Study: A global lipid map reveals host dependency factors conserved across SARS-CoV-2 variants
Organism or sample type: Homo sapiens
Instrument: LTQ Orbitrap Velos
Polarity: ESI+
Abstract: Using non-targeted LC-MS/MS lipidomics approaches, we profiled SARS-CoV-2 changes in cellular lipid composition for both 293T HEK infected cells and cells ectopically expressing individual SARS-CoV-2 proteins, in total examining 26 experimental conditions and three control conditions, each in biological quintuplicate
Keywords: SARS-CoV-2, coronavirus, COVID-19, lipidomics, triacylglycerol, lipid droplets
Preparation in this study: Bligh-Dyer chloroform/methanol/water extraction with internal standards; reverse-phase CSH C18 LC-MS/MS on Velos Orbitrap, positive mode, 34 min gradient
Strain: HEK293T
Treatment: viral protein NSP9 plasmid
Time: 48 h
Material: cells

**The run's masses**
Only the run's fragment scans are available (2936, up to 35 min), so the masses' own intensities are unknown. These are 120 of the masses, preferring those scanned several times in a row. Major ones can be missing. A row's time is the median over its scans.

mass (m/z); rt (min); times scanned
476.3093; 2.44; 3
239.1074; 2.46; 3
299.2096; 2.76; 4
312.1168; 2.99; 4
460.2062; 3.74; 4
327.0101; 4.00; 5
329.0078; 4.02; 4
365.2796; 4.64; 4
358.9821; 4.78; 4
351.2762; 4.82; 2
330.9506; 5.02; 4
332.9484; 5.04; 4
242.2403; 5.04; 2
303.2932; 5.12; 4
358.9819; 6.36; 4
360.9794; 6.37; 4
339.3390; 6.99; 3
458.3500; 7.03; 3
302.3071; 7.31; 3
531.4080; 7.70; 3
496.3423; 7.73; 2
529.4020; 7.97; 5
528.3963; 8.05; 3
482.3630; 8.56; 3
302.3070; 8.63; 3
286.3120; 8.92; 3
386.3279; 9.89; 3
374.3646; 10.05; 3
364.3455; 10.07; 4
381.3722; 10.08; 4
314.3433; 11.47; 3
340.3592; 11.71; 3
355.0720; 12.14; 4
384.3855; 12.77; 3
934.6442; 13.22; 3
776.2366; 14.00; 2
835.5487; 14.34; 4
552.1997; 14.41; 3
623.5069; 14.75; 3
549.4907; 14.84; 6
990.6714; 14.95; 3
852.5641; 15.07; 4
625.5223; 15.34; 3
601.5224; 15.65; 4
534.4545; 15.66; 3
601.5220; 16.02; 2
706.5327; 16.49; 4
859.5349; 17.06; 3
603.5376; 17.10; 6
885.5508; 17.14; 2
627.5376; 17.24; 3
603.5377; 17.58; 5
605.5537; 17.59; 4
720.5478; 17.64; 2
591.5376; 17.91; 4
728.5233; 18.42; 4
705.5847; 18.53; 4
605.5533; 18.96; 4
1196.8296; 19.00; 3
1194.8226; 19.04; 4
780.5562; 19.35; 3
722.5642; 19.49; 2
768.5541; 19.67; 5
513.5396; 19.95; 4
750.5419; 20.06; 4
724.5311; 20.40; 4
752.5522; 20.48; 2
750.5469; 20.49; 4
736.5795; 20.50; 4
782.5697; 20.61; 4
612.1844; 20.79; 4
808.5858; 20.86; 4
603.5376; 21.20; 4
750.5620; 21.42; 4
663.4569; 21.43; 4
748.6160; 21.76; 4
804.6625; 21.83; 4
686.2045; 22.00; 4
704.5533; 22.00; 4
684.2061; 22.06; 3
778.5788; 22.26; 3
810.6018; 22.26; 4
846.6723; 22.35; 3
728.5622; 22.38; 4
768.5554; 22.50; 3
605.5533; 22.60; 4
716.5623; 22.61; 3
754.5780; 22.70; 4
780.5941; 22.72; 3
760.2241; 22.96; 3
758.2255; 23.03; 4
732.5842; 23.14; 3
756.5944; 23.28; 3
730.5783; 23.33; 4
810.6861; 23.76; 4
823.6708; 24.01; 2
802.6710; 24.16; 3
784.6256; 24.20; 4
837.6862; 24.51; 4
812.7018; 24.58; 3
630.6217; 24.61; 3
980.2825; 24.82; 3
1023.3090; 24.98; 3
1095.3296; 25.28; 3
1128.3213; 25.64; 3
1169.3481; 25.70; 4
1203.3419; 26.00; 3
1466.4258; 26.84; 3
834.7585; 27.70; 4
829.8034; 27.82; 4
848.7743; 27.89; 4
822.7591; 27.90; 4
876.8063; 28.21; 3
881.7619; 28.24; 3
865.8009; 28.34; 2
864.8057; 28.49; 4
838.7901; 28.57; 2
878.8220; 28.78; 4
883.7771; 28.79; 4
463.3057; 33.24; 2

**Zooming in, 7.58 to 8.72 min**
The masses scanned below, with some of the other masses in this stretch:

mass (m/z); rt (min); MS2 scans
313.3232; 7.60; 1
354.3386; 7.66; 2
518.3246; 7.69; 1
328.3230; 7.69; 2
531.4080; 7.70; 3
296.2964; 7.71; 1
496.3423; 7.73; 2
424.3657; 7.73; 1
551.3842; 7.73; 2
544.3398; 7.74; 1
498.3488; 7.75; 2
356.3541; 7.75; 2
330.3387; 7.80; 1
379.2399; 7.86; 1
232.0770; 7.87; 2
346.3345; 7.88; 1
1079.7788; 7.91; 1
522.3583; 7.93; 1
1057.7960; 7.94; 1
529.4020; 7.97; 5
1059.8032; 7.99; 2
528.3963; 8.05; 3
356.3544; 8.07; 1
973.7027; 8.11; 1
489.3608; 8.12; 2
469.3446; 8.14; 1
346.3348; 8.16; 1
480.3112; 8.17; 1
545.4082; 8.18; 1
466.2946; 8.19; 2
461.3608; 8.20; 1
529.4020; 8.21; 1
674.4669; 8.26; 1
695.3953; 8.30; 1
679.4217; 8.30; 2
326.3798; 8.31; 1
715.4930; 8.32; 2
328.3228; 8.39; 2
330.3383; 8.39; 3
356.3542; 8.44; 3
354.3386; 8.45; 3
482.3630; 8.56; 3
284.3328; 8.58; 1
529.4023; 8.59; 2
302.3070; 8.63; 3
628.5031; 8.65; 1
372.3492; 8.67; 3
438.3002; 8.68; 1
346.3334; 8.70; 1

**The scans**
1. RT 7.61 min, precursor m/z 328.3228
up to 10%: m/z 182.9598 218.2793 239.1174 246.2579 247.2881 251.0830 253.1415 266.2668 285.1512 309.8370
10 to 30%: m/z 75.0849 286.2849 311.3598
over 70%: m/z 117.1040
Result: Ion formula C20H42NO2+; adduct and structure open. Some main peaks are unassigned, so the spectrum may be mixed.

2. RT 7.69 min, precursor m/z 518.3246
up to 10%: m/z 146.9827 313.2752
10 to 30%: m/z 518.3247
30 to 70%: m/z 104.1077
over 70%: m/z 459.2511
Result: Probably LPC 16:0, C24H50NO7P, as [M+Na]+. Estimated probability 0.73.
Peak formulas, by exact mass: 104.1077 = C5H14NO+; 146.9827 = C2H5NaO4P+; 313.2752 = C19H37O3+; 459.2511 = C21H41NaO7P+ (C3H9N lost); 518.3247 = C24H50NNaO7P+ (precursor)

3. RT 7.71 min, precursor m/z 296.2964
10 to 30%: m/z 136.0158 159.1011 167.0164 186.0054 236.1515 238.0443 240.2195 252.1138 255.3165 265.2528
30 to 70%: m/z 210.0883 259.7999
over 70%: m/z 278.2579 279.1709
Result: Ion formula probably C19H38NO+. A better scan would help confirm this. Some main peaks are unassigned, so the spectrum may be mixed.

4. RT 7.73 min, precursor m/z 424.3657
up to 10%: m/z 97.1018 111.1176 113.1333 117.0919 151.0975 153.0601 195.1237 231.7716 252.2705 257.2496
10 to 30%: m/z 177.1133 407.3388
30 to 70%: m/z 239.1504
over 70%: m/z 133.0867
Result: Likely Laureth-5, CCCCCCCCCCCCOCCOCCOCCOCCOCCO or a close isomer (C22H46O6, [M+NH4]+). Estimated probability 0.77. Likely class: Organooxygen compounds.
Peak formulas, by exact mass: 97.1018 = C7H13+; 111.1176 = C8H15+; 117.0919 = C6H13O2+; 151.0975 = C6H15O4+; 195.1237 = C8H19O5+; 239.1504 = C10H23O6+; 407.3388 = C22H47O6+ (NH3 lost)

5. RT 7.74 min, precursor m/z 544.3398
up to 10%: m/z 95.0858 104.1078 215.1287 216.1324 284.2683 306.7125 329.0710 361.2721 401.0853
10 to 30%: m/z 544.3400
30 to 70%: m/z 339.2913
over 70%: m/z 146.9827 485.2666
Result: C26H52NNaO7P+; most likely C26H52NO7P as [M+Na]+. No structure assigned. Estimated probability 0.99. Likely class: Glycerophospholipids.
Peak formulas, by exact mass: 104.1078 = C5H14NO+; 146.9827 = C2H5NaO4P+; 215.1287 = C11H19O4+; 339.2913 = C21H39O3+; 485.2666 = C23H43NaO7P+ (C3H9N lost); 544.3400 = C26H52NNaO7P+ (precursor)

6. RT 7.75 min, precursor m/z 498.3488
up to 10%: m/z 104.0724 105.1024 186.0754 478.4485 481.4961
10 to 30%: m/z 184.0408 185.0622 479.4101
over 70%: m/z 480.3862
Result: Ion formula probably C24H51NO7P+. What was isolated is the M+2 isotope of that ion.

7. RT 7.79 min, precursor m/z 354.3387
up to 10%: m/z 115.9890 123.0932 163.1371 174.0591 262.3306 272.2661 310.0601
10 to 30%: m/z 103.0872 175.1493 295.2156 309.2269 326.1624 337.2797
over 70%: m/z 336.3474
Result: Ion formula probably C22H44NO2+. Some main peaks are unassigned, so the spectrum may be mixed.

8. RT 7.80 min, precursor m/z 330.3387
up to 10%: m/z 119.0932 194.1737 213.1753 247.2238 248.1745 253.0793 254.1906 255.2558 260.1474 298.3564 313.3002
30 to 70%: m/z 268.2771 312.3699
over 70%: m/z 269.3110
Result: Ion formula C20H44NO2+; adduct and structure open. A better scan would help confirm this. Some main peaks are unassigned, so the spectrum may be mixed.

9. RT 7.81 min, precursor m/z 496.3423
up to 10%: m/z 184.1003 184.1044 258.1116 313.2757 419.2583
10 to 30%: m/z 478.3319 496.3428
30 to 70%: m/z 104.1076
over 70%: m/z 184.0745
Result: Elutes with scan 2, and the two masses fit one molecule, C24H50NO7P, as [M+Na]+ there and [M+H]+ here. Lipid: LPC 16:0 (C24H50NO7P, [M+H]+). The spectrum gives chain length, not branching or attachment site.
Peak formulas, by exact mass: 104.1076 = C5H14NO+; 184.0745 = C5H15NO4P+; 478.3319 = C24H49NO6P+ (H2O lost); 496.3428 = C24H51NO7P+ (precursor)

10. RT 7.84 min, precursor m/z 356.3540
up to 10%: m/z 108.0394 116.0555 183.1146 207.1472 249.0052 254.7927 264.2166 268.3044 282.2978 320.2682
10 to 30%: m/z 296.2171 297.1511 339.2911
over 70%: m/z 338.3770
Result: Ion formula probably C22H46NO2+. Some main peaks are unassigned, so the spectrum may be mixed.

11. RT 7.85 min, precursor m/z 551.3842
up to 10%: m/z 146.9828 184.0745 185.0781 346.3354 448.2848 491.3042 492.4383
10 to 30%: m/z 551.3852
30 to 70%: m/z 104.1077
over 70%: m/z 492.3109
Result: Ion formula probably C32H52N2NaO4+. Another ion of the same compound would help confirm this. Estimated probability 0.77.
Peak formulas, by exact mass: 104.1077 = C5H14NO+; 492.3109 = C29H43NNaO4+ (C3H9N lost); 551.3852 = C32H52N2NaO4+ (precursor)

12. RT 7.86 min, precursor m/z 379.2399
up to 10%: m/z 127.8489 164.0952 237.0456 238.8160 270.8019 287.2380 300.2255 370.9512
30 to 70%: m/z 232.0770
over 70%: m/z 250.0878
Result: [M+NH4]+ of C24H27NO2; best candidate, uncertain: Octocrylene, CCCCC(CC)COC(=O)C(C#N)=C(c1ccccc1)c1ccccc1. Estimated probability 0.60. Likely class: Benzene and substituted derivatives.
Peak formulas, by exact mass: 250.0878 = C16H12NO2+
Possible structures for C24H27NO2 [M+NH4]+ (probability): Octocrylene, CCCCC(CC)COC(=O)C(C#N)=C(c1ccccc1)c1ccccc1 (0.60); octyl 2-cyano-3,3-diphenylprop-2-enoate, CCCCCCCCOC(=O)C(C#N)=C(c1ccccc1)c1ccccc1 (0.19); octan-2-yl 2-cyano-3,3-diphenylprop-2-enoate, CCCCCCC(C)OC(=O)C(C#N)=C(c1ccccc1)c1ccccc1 (0.03); none of these (0.18)

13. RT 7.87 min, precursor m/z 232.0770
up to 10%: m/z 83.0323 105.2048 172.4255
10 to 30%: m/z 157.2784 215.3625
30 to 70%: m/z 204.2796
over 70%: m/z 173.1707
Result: Ion formula C16H10NO+; adduct and structure open. A better scan would help confirm this. Some main peaks are unassigned, so the spectrum may be mixed.

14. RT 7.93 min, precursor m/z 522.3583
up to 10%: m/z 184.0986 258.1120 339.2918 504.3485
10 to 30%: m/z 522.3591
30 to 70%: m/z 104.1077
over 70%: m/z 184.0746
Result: Fragments are those of a lysophosphatidylcholine. Mass fits LPC 18:1, C26H52NO7P, as [M+H]+. Double-bond position and branching are not determined.
Peak formulas, by exact mass: 104.1077 = C5H14NO+; 184.0746 = C5H15NO4P+; 504.3485 = C26H51NO6P+ (H2O lost); 522.3591 = C26H53NO7P+ (precursor)

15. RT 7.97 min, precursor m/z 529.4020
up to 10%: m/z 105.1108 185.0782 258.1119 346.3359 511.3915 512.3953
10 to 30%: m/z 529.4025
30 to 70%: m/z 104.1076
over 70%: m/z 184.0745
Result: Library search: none. Formula candidates: C32H53N2O4+ 0.88. The first would be C32H52N2O4 as [M+H]+. Assuming C32H53N2O4+: peaks explained: 511.3915 C32H51N2O3+, 104.1076 C5H14NO+.

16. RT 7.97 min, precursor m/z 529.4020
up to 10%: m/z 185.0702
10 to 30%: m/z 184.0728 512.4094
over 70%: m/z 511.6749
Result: Ion formula probably C32H53N2O4+. A better scan would help confirm this. Some main peaks are unassigned, so the spectrum may be mixed.

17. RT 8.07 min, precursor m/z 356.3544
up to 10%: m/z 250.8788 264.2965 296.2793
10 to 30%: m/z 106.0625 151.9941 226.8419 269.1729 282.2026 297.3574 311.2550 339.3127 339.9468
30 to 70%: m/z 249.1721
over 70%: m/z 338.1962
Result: Ion formula probably C22H46NO2+. Some main peaks are unassigned, so the spectrum may be mixed.

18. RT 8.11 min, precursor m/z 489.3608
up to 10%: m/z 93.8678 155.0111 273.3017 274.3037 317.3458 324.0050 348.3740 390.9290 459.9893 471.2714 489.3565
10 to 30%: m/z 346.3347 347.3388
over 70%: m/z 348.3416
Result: Ion formula C30H49O5+; adduct and structure open. A better scan would help confirm this. Estimated probability 0.90.
Possible structures for C30H48O5 [M+H]+ (probability): bayogenin, CC1(C)CCC2(C(=O)O)CCC3(C)C(=CCC4C5(C)CC(O)C(O)C(C)(CO)C5CCC43C)C2C1 (0.11); none of these (0.89)

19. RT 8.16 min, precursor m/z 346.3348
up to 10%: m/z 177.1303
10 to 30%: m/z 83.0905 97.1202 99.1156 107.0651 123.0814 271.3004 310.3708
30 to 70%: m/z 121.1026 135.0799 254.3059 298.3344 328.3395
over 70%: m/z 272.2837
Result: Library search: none. No formula scored well. Fragments with one fitting formula: 123.0814 C8H11O+.

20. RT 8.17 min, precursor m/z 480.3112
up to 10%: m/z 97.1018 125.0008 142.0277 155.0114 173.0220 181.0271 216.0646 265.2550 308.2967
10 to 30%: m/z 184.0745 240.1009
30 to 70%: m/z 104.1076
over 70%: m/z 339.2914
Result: Ion formula C23H47NO7P+; adduct and structure open. Estimated probability 1.00. Likely class: Glycerophospholipids.
Peak formulas, by exact mass: 104.1076 = C5H14NO+; 155.0114 = C3H8O5P+; 181.0271 = C5H10O5P+; 184.0745 = C5H15NO4P+; 240.1009 = C8H19NO5P+; 308.2967 = C20H38NO+; 339.2914 = C21H39O3+

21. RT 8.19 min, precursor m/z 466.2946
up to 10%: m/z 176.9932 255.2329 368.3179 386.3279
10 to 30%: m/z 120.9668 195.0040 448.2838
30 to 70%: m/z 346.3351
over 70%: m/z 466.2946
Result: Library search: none. No formula scored well. Losses from the precursor: H2O to 448.2838, HPO3 to 386.3279.

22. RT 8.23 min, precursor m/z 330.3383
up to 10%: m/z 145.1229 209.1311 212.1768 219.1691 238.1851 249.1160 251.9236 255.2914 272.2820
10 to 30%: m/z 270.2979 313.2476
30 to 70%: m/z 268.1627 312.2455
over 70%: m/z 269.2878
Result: Ion formula probably C20H44NO2+. Some main peaks are unassigned, so the spectrum may be mixed.

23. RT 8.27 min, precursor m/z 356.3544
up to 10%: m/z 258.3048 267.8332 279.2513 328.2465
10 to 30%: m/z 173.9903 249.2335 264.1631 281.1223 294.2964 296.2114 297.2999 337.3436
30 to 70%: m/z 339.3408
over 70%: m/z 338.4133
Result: Ion formula probably C22H46NO2+. Some main peaks are unassigned, so the spectrum may be mixed.

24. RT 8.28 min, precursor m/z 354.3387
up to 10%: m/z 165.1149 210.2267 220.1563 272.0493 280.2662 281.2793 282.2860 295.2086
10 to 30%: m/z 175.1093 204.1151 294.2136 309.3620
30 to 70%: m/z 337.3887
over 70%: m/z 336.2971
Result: Ion formula C22H44NO2+; adduct and structure open. A better scan would help confirm this. Some main peaks are unassigned, so the spectrum may be mixed.

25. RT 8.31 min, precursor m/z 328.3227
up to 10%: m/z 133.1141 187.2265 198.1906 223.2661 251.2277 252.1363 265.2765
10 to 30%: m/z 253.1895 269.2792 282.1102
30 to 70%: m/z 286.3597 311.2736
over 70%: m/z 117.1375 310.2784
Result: Ion formula probably C20H42NO2+. Some main peaks are unassigned, so the spectrum may be mixed.

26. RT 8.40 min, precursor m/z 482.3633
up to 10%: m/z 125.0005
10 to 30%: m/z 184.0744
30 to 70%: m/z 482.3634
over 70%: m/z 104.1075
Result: Probably LPC O-16:0, C24H52NO6P, as [M+H]+. Estimated probability 0.84.
Peak formulas, by exact mass: 104.1075 = C5H14NO+; 184.0744 = C5H15NO4P+; 482.3634 = C24H53NO6P+ (precursor)

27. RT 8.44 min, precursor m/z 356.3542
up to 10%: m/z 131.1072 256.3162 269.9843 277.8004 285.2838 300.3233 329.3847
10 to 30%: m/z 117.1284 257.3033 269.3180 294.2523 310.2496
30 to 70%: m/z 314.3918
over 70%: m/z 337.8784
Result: Ion formula C22H46NO2+; adduct and structure open.

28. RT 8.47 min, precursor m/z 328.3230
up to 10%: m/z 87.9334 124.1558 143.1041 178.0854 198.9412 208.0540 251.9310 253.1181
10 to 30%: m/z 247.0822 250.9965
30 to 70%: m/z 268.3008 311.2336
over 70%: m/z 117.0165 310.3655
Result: Ion formula probably C20H42NO2+. Some main peaks are unassigned, so the spectrum may be mixed.

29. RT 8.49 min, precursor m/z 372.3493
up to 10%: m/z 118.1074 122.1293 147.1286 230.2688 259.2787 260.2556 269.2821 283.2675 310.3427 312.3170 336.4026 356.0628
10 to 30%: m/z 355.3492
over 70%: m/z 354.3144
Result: Ion formula probably C22H46NO3+. Estimated probability 0.80.

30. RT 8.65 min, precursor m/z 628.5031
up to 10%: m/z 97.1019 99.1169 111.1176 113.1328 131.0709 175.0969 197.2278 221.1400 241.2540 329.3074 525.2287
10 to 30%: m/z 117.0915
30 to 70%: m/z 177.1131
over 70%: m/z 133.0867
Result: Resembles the [M+NH4]+ spectrum of Polidocanol (CCCCCCCCCCCCOCCOCCOCCOCCOCCOCCOCCOCCOCCO, m/z 600.4681); the precursor differs by +C2H4. (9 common, 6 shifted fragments) Ion C32H70NO10+, neutral C32H66O10. The link is tentative.
Peak formulas, by exact mass: 97.1019 = C7H13+; 99.1169 = C7H15+; 111.1176 = C8H15+; 113.1328 = C8H17+; 117.0915 = C6H13O2+; 131.0709 = C6H11O3+; 133.0867 = C6H13O3+; 175.0969 = C8H15O4+; 177.1131 = C8H17O4+; 197.2278 = C14H29+; 221.1400 = C10H21O5+; 241.2540 = C16H33O+; 329.3074 = C20H41O3+

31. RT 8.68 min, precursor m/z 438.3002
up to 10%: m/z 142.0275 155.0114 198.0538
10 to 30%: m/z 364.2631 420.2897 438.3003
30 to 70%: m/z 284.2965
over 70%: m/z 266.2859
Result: [M+H]+ of LPE O-16:1, C21H44NO6P; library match, given at the level the spectrum supports. The chain is known only by its carbons and double bonds. Class: ether lysophosphatidylethanolamine.
Peak formulas, by exact mass: 142.0275 = C2H9NO4P+; 155.0114 = C3H8O5P+; 198.0538 = C5H13NO5P+; 266.2859 = C18H36N+; 284.2965 = C18H38NO+; 420.2897 = C21H43NO5P+ (H2O lost); 438.3003 = C21H45NO6P+ (precursor)

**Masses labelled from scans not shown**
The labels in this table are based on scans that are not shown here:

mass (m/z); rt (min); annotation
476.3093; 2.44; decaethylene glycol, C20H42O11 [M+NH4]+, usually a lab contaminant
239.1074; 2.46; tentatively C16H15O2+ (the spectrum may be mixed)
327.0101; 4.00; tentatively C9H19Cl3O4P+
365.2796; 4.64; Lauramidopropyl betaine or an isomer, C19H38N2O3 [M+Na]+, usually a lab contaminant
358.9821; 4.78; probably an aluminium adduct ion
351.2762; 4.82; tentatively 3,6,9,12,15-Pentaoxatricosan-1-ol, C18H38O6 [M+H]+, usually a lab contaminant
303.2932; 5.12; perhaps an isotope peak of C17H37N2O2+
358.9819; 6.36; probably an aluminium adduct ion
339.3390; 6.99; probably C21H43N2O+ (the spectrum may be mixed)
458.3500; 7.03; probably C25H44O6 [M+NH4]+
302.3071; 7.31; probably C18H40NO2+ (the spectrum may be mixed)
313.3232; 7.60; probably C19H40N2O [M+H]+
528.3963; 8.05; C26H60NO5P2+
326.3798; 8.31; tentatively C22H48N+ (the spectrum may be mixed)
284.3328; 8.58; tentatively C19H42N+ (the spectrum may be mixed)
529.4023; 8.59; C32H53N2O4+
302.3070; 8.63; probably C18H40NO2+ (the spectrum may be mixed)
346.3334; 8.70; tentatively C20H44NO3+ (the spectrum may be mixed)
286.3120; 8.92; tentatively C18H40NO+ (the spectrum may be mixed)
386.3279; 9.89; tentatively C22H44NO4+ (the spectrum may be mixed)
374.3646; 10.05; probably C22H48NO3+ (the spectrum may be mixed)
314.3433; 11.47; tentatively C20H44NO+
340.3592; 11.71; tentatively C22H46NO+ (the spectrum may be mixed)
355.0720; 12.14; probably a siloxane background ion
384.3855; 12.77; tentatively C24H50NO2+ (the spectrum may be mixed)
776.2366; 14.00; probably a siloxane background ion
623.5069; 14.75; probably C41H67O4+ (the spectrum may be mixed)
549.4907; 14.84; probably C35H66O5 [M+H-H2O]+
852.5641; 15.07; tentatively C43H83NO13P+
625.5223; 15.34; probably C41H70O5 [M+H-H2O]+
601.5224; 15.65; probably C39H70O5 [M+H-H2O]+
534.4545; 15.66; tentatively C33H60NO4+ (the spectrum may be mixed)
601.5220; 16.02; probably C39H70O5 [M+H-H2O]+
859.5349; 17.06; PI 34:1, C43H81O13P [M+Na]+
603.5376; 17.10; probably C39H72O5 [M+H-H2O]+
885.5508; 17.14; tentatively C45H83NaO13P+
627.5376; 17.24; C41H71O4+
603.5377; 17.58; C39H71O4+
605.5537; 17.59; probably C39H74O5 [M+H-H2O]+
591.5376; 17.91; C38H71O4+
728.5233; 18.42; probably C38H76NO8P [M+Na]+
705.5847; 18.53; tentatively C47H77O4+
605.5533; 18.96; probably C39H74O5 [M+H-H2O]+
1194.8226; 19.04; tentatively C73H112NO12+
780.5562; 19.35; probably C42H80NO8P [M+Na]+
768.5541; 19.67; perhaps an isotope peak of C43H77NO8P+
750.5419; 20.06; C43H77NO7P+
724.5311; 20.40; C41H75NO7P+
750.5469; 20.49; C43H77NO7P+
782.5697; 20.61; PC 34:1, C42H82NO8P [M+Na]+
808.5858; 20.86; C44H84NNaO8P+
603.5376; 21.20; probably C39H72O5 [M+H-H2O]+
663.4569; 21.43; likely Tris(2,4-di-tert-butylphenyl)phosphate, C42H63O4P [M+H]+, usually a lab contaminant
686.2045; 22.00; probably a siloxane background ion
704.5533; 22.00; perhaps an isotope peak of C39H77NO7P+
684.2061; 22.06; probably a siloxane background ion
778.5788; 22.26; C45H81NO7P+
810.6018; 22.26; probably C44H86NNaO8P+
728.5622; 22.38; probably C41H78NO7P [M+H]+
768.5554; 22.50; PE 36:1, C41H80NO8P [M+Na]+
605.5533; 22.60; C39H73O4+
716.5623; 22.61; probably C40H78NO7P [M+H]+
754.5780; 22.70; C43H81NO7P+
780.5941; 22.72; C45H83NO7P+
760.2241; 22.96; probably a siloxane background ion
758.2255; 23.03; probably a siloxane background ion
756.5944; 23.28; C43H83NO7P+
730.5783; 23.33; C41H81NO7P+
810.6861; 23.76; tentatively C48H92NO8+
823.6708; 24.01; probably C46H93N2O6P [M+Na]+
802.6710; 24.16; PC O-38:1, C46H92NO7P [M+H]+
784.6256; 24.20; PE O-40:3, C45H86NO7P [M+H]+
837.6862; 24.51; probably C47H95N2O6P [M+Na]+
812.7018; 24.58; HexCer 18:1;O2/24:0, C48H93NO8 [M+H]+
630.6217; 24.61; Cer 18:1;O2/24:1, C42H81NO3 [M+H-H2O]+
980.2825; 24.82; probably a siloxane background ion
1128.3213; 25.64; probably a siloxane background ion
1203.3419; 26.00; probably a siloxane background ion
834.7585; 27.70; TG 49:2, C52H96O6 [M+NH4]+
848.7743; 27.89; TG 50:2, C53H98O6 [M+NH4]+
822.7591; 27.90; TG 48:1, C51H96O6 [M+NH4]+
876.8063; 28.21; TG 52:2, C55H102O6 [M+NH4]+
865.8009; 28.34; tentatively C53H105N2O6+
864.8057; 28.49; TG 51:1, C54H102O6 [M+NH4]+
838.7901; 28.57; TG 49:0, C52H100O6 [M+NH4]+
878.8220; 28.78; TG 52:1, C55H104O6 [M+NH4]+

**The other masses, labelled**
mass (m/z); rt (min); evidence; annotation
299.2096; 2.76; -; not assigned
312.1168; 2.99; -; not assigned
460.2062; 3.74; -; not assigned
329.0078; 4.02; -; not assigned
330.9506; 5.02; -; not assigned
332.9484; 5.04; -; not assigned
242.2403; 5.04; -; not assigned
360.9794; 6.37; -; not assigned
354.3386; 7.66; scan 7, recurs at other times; tentatively C22H44NO2+ (the spectrum may be mixed) (perhaps background, or a peak's tail)
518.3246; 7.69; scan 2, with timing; probably [M+Na]+ of the molecule that gives 496.3423 (LPC 16:0)
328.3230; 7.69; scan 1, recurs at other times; probably C20H42NO2+ (the spectrum may be mixed) (perhaps background, or a peak's tail)
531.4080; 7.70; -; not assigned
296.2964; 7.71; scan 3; tentatively C19H38NO+ (the spectrum may be mixed)
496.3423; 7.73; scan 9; LPC 16:0, C24H50NO7P [M+H]+
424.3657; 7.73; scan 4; likely Laureth-5 or an isomer, C22H46O6 [M+NH4]+, usually a lab contaminant
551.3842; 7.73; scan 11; tentatively C32H52N2NaO4+
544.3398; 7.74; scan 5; probably C26H52NO7P [M+Na]+
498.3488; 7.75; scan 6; perhaps an isotope peak of C24H51NO7P+
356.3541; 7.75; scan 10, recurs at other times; tentatively C22H46NO2+ (the spectrum may be mixed) (perhaps background, or a peak's tail)
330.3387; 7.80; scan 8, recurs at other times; probably C20H44NO2+ (the spectrum may be mixed) (perhaps background, or a peak's tail)
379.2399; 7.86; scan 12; tentatively Octocrylene, C24H27NO2 [M+NH4]+, usually a lab contaminant
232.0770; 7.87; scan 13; probably C16H10NO+ (the spectrum may be mixed)
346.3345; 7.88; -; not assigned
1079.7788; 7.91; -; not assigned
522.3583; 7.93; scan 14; LPC 18:1, C26H52NO7P [M+H]+
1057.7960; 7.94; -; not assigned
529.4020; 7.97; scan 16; tentatively C32H53N2O4+ (the spectrum may be mixed)
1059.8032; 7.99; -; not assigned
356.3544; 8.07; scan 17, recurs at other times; tentatively C22H46NO2+ (the spectrum may be mixed) (perhaps background, or a peak's tail)
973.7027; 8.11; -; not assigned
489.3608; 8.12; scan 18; probably C30H49O5+
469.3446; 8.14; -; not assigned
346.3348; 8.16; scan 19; not assigned
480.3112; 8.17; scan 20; C23H47NO7P+
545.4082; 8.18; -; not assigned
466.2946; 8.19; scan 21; not assigned
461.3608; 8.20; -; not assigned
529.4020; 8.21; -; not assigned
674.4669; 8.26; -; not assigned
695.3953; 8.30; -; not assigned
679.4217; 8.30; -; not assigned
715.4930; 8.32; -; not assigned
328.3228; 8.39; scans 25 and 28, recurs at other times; tentatively C20H42NO2+ (the spectrum may be mixed) (perhaps background, or a peak's tail)
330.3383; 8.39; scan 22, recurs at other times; tentatively C20H44NO2+ (the spectrum may be mixed) (perhaps background, or a peak's tail)
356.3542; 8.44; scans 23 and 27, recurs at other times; tentatively C22H46NO2+ (the spectrum may be mixed) (perhaps background, or a peak's tail)
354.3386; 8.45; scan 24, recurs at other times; probably C22H44NO2+ (the spectrum may be mixed) (perhaps background, or a peak's tail)
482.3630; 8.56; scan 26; likely LPC O-16:0, C24H52NO6P [M+H]+
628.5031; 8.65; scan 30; probably C32H66O10 [M+NH4]+
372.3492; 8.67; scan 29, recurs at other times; tentatively C22H46NO3+ (perhaps background, or a peak's tail)
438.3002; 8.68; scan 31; putatively LPE O-16:1, C21H44NO6P [M+H]+
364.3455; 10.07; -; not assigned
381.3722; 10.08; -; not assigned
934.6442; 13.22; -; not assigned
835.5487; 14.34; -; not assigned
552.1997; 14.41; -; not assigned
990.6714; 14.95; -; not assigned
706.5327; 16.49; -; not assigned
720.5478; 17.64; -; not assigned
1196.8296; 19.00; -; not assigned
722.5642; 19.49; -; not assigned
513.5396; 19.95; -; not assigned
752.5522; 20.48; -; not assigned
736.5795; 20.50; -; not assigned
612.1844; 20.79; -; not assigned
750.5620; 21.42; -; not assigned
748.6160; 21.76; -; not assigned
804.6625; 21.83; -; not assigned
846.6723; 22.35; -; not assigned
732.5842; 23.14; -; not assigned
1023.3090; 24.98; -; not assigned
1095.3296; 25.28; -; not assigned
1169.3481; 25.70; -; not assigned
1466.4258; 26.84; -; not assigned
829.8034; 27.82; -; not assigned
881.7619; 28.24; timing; probably [M+Na]+ of the molecule that gives 876.8063 (TG 52:2)
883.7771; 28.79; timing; probably [M+Na]+ of the molecule that gives 878.8220 (TG 52:1)
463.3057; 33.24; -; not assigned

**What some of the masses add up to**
- At 7.73 min, 2 masses probably come from one molecule, LPC 16:0 (C24H50NO7P): 496.3423 [M+H]+ and 518.3246 [M+Na]+.
- At 28.21 min, 2 masses probably come from one molecule, TG 52:2 (C55H102O6): 876.8063 [M+NH4]+ and 881.7619 [M+Na]+.
- At 28.78 min, 2 masses probably come from one molecule, TG 52:1 (C55H104O6): 878.8220 [M+NH4]+ and 883.7771 [M+Na]+.